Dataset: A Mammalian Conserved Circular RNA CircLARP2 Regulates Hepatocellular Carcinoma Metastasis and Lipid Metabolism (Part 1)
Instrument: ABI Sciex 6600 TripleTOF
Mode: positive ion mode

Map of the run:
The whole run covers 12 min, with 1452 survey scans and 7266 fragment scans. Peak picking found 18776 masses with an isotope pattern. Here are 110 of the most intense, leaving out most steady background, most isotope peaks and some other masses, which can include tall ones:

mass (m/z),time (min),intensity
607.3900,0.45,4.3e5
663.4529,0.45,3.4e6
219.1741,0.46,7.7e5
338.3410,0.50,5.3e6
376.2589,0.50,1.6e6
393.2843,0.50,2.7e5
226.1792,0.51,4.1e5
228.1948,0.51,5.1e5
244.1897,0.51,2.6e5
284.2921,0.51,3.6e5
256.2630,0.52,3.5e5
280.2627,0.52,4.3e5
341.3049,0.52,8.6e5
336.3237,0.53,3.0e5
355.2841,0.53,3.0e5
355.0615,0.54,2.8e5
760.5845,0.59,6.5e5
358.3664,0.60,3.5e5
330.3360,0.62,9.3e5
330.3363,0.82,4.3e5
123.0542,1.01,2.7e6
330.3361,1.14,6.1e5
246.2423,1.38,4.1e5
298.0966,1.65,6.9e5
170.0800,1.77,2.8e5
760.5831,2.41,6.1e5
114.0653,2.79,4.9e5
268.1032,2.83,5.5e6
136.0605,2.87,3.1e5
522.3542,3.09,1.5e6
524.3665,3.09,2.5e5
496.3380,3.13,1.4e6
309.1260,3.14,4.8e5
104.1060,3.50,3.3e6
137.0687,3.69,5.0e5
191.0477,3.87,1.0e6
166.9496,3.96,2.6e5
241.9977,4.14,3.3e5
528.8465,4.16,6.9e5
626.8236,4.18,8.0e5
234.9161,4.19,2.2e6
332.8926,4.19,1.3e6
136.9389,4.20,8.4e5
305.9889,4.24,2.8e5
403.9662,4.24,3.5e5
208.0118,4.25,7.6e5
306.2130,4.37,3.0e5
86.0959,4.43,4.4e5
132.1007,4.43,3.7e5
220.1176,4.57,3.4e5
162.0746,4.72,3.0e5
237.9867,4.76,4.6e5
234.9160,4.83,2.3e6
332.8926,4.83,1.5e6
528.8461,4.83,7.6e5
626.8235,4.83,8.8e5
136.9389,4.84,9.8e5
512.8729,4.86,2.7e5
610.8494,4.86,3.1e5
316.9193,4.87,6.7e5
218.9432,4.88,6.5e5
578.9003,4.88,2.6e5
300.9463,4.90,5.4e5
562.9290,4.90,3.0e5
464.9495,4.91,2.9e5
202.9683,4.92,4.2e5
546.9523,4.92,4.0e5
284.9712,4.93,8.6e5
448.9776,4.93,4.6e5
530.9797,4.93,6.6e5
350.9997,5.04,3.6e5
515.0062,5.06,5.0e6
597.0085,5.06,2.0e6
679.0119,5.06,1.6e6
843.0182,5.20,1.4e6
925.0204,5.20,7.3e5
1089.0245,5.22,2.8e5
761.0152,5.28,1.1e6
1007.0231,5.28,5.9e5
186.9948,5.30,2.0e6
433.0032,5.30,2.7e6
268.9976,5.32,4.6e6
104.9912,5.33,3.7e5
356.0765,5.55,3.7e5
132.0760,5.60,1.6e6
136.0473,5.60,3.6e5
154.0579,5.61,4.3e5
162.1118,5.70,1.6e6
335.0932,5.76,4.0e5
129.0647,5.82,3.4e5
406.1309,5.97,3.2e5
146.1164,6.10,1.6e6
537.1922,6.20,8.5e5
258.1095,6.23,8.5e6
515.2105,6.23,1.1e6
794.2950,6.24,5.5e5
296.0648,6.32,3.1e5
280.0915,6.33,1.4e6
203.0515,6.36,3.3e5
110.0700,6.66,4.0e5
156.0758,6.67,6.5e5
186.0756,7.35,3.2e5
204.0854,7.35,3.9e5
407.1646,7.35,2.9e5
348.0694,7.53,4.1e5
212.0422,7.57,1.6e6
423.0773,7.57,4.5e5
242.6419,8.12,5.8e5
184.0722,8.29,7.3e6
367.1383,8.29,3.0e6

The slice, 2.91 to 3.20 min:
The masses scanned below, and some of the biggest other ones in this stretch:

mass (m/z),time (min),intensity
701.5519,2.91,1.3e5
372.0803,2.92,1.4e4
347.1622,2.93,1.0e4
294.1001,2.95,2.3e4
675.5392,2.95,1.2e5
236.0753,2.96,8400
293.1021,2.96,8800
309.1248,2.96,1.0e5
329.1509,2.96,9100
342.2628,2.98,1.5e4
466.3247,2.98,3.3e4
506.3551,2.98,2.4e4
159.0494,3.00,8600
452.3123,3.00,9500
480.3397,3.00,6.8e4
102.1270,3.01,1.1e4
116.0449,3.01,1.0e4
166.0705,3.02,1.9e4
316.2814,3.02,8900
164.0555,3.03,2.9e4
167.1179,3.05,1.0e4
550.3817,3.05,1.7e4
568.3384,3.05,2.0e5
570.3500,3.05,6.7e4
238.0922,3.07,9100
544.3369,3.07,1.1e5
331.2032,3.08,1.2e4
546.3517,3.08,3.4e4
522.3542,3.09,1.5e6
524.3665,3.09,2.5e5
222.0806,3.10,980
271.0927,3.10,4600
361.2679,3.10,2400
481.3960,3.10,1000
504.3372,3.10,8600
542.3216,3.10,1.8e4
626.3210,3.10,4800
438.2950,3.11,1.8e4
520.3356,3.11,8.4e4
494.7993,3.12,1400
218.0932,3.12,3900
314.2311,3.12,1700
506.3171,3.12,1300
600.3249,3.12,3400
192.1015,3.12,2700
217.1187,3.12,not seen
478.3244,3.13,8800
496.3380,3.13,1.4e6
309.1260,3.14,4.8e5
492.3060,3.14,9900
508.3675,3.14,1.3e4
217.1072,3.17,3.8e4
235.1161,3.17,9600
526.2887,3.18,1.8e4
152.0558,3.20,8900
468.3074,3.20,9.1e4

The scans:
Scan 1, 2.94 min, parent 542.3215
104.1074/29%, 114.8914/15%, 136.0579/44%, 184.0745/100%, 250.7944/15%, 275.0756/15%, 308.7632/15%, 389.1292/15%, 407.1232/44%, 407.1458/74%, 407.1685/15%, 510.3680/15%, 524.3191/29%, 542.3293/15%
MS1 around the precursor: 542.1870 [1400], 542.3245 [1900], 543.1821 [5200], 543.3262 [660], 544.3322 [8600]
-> Ion formula C26H50NNaO7P+; adduct and structure open. This ion alone may not settle the call.

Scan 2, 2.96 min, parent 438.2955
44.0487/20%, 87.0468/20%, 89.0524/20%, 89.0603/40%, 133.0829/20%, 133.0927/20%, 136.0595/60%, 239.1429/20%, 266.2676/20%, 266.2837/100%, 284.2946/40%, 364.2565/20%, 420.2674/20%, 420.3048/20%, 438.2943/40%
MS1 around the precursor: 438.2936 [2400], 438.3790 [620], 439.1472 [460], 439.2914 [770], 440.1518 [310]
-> Probably LPE O-16:1, C21H44NO6P, as [M+H]+. This scan alone may not settle the call.
Assigned peaks: 438.2943 C21H45NO6P+ (precursor); 284.2946 C18H38NO+; 266.2837 C18H36N+; 239.1429 C17H19O+; 44.0487 C2H6N+

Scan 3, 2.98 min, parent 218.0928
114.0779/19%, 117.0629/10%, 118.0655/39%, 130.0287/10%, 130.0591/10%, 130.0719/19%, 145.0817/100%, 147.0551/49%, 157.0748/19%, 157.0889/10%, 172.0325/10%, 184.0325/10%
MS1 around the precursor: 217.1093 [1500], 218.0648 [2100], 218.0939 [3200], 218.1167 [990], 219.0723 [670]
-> Ion formula C11H12N3O2+; adduct and structure open. This scan alone may not settle the call.

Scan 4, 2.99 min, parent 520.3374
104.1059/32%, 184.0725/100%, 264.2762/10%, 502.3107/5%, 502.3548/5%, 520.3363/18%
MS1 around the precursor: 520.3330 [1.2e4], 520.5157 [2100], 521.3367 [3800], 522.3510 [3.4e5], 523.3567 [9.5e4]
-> lysophosphatidylcholine; LPC 18:2; C26H50NO7P; [M+H]+.
Assigned peaks: 520.3363 C26H51NO7P+ (precursor); 184.0725 C5H15NO4P+; 104.1059 C5H14NO+

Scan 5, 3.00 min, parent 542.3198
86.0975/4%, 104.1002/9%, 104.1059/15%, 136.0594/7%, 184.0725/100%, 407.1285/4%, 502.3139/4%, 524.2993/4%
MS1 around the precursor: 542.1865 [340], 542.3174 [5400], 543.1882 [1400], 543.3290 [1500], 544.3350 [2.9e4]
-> Elutes with scan 4, and together they fit one molecule, C26H50NO7P, as [M+H]+ there and [M+Na]+ here. Going by this scan only: Ion formula C28H49NO7P+; adduct and structure open. Class: Glycerophospholipids.
Assigned peaks: 184.0725 C5H15NO4P+; 136.0594 C4H10NO4+; 104.1059 C5H14NO+; 86.0975 C5H12N+

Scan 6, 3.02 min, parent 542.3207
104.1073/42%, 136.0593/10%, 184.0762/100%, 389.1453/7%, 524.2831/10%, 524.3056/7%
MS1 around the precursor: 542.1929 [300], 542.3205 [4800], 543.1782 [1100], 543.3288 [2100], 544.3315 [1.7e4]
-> Comes out with scan 4, and together they fit one molecule, C26H50NO7P, as [M+H]+ there and [M+Na]+ here. From this scan alone: Probably LPC 20:5, C28H48NO7P, as [M+H]+.
Assigned peaks: 184.0762 C12H10NO+; 136.0593 C4H10NO4+; 104.1073 C5H14NO+

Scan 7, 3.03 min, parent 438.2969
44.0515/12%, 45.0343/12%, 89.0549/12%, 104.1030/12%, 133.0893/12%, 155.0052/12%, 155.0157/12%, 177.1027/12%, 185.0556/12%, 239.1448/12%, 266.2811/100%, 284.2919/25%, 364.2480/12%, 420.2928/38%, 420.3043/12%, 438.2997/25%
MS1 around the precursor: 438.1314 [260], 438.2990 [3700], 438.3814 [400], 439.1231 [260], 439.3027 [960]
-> Best ion formula, uncertain: C21H45NO6P+.

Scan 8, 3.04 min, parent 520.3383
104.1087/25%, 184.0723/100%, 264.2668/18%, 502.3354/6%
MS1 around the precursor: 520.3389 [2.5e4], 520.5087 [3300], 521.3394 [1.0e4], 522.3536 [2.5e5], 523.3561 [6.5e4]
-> C26H51NO7P+; most likely C26H50NO7P as [M+H]+. No structure assigned. Class: Glycerophospholipids.
Assigned peaks: 264.2668 C18H34N+; 184.0723 C5H15NO4P+

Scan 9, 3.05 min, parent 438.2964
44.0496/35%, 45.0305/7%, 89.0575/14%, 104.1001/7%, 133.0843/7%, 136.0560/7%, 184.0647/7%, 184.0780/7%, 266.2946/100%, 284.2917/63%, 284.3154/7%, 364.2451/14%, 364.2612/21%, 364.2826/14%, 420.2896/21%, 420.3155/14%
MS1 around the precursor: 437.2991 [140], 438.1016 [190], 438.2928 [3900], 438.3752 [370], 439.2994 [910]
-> Probably LPE O-16:1, C21H44NO6P, as [M+H]+.
Assigned peaks: 420.2896 C21H43NO5P+ (loss of H2O); 364.2612 C18H39NO4P+ (loss of C3H6O2); 44.0496 C2H6N+

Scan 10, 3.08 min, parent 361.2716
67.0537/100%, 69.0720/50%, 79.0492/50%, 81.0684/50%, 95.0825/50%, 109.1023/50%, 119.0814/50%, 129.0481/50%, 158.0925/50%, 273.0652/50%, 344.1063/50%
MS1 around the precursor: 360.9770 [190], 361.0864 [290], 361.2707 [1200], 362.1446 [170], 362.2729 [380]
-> Best ion formula, uncertain: C23H37O3+. This scan alone may not settle the call. Some main peaks are unassigned, so the spectrum may be mixed. The spectrum may be mixed.

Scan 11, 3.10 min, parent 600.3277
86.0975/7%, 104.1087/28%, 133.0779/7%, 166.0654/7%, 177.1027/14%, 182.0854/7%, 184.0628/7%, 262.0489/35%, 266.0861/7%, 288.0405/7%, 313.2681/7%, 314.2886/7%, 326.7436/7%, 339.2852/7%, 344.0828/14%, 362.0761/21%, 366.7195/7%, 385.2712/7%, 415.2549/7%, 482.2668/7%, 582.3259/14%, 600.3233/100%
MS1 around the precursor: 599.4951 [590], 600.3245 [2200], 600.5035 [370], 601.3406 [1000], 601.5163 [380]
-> Best ion formula, uncertain: C28H52NNaO9P+. This ion alone may not settle the call.

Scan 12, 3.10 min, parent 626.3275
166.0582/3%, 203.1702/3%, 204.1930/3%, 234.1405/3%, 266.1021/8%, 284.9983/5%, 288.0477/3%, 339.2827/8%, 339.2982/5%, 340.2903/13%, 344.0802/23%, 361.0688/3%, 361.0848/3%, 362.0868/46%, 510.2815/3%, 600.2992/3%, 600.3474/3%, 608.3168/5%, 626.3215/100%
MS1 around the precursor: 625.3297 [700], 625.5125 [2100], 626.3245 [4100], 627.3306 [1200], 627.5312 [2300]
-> Mass differences fit H2O to 608.3168.

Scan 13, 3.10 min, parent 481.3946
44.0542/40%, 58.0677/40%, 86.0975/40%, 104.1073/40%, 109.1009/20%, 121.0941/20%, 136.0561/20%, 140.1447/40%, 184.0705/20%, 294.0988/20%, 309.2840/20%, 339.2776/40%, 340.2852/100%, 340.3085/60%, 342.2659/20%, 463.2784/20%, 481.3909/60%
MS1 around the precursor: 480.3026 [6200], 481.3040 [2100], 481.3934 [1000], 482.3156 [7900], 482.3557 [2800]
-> Low-mass fragments fit 140.1447 C9H18N+, 104.1073 C5H14NO+, 86.0975 C5H12N+. The spectrum may be mixed.

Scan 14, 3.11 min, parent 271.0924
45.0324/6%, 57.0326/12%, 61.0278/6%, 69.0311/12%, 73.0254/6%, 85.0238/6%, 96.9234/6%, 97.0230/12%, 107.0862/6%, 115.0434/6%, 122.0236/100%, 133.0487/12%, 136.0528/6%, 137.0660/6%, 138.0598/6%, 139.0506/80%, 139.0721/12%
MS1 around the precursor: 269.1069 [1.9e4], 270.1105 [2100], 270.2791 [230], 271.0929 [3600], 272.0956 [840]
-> C11H15N2O6+; most likely C11H14N2O6 as [M+H]+. No structure assigned.
Assigned peaks: 139.0721 C3H11N2O4+; 139.0506 C6H7N2O2+; 133.0487 C5H9O4+; 122.0236 C6H4NO2+; 107.0862 C8H11+; 61.0278 C2H5O2+; 57.0326 C3H5O+; 45.0324 C2H5O+

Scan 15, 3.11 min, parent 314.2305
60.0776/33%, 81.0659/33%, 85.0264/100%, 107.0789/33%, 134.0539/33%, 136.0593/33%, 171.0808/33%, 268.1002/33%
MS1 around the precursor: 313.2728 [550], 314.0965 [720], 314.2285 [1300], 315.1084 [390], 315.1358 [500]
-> Best ion formula, uncertain: C17H32NO4+. This scan alone may not settle the call. Some main peaks are unassigned, so the spectrum may be mixed. The spectrum may be mixed.

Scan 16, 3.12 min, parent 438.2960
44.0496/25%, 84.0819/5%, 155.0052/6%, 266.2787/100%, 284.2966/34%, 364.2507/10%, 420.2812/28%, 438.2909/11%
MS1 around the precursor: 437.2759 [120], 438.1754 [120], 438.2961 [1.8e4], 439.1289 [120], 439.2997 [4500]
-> Best ion formula, uncertain: C21H45NO6P+. This scan alone may not settle the call.

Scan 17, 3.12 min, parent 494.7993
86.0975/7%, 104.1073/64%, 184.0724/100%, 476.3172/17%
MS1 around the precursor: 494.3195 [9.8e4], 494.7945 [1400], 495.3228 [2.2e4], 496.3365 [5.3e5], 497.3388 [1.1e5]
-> Low-mass fragments fit 104.1073 C5H14NO+, 86.0975 C5H12N+. The spectrum may be mixed.

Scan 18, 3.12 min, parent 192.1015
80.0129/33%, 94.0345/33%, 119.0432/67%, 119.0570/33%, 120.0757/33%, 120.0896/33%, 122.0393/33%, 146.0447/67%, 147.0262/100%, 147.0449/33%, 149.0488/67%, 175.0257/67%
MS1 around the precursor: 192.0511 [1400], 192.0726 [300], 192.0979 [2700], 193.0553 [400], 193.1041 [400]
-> Best ion formula, uncertain: C11H14NO2+. This scan alone may not settle the call. Some main peaks are unassigned, so the spectrum may be mixed.

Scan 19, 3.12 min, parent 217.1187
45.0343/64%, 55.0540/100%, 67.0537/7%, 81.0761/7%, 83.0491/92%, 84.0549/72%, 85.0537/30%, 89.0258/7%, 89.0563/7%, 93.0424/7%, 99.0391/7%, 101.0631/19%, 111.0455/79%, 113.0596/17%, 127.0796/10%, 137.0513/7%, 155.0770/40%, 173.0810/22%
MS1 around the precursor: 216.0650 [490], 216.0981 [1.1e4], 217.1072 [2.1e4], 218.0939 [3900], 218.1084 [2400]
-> Low-mass fragments fit 55.0540 C4H7+, 45.0343 C2H5O+.

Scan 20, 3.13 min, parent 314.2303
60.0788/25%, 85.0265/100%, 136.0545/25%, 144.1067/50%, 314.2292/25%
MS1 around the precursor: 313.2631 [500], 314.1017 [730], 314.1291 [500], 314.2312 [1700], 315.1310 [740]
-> Best ion formula, uncertain: C17H32NO4+. This scan alone may not settle the call. Some main peaks are unassigned, so the spectrum may be mixed. The spectrum may be mixed.

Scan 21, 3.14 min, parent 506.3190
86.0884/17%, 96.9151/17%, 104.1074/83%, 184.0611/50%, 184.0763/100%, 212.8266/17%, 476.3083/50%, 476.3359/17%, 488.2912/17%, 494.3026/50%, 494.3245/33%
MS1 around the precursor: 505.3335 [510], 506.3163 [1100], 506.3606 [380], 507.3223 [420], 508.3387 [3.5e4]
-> Best ion formula, uncertain: C25H49NO7P+. This scan alone may not settle the call. The spectrum may be mixed.
Assigned peaks: 184.0763 C12H10NO+; 184.0611 C8H10NO4+; 104.1074 C5H14NO+

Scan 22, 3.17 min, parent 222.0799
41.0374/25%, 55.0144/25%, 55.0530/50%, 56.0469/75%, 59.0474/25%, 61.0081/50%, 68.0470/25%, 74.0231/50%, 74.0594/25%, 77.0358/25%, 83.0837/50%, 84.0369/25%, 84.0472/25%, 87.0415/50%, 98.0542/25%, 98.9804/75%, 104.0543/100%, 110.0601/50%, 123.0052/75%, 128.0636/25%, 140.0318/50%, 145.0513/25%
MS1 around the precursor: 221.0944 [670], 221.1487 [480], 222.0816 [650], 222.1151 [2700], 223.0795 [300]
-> Low-mass fragments fit 74.0594 C3H8NO+, 74.0231 C2H4NO2+, 55.0530 C4H7+, 41.0374 C3H5+. The spectrum may be mixed.

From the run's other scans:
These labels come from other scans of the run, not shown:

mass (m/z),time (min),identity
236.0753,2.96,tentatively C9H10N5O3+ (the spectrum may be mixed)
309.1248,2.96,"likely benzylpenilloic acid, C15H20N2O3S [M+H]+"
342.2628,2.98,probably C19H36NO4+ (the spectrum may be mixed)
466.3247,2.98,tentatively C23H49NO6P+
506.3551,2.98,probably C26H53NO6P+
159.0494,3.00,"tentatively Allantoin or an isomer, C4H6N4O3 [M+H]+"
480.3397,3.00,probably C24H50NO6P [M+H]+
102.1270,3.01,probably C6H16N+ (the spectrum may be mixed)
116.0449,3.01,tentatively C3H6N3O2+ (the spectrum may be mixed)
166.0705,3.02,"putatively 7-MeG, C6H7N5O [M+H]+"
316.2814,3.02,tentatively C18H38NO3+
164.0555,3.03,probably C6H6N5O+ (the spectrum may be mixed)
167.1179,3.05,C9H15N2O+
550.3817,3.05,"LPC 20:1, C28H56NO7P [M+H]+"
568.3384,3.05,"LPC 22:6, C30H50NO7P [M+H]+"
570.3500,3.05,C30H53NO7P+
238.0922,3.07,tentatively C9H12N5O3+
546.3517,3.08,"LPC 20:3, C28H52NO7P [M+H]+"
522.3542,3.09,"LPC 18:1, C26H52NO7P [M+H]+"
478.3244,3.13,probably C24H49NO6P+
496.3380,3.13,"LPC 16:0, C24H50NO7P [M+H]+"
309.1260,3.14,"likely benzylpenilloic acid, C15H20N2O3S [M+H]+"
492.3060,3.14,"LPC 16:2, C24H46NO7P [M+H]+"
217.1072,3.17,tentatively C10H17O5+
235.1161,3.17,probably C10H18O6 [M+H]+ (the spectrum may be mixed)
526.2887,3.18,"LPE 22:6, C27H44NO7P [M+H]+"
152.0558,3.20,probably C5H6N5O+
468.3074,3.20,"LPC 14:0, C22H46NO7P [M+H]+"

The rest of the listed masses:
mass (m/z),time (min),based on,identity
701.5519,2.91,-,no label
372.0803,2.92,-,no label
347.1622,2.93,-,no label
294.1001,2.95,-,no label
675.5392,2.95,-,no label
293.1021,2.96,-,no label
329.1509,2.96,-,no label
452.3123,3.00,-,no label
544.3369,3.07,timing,probably [M+Na]+ of the molecule that gives 522.3542 (LPC 18:1)
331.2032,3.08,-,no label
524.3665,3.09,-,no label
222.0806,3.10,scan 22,no label
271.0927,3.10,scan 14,probably C11H14N2O6 [M+H]+
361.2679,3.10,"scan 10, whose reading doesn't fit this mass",no label
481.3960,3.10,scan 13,no label
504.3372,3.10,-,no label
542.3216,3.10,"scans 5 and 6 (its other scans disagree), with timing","likely LPC 20:5, C28H48NO7P [M+H]+, though it may just be [M+Na]+ of the molecule that gives 520.3356 (LPC 18:2)"
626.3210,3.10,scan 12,no label
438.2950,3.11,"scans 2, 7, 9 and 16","likely LPE O-16:1, C21H44NO6P [M+H]+"
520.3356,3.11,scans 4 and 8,"LPC 18:2, C26H50NO7P [M+H]+"
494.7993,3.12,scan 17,no label
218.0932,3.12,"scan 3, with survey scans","probably an isotope peak of 216.0960, and not the ion that its scan alone suggests"
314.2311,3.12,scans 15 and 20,tentatively C17H32NO4+ (the spectrum may be mixed)
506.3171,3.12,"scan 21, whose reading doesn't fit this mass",no label
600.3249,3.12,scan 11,tentatively C28H52NNaO9P+
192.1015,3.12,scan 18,tentatively C11H14NO2+ (the spectrum may be mixed)
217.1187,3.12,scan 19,no label
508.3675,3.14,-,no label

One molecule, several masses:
- At 3.09 min, 2 masses probably come from one molecule, LPC 18:1 (C26H52NO7P): 522.3542 [M+H]+ and 544.3369 [M+Na]+.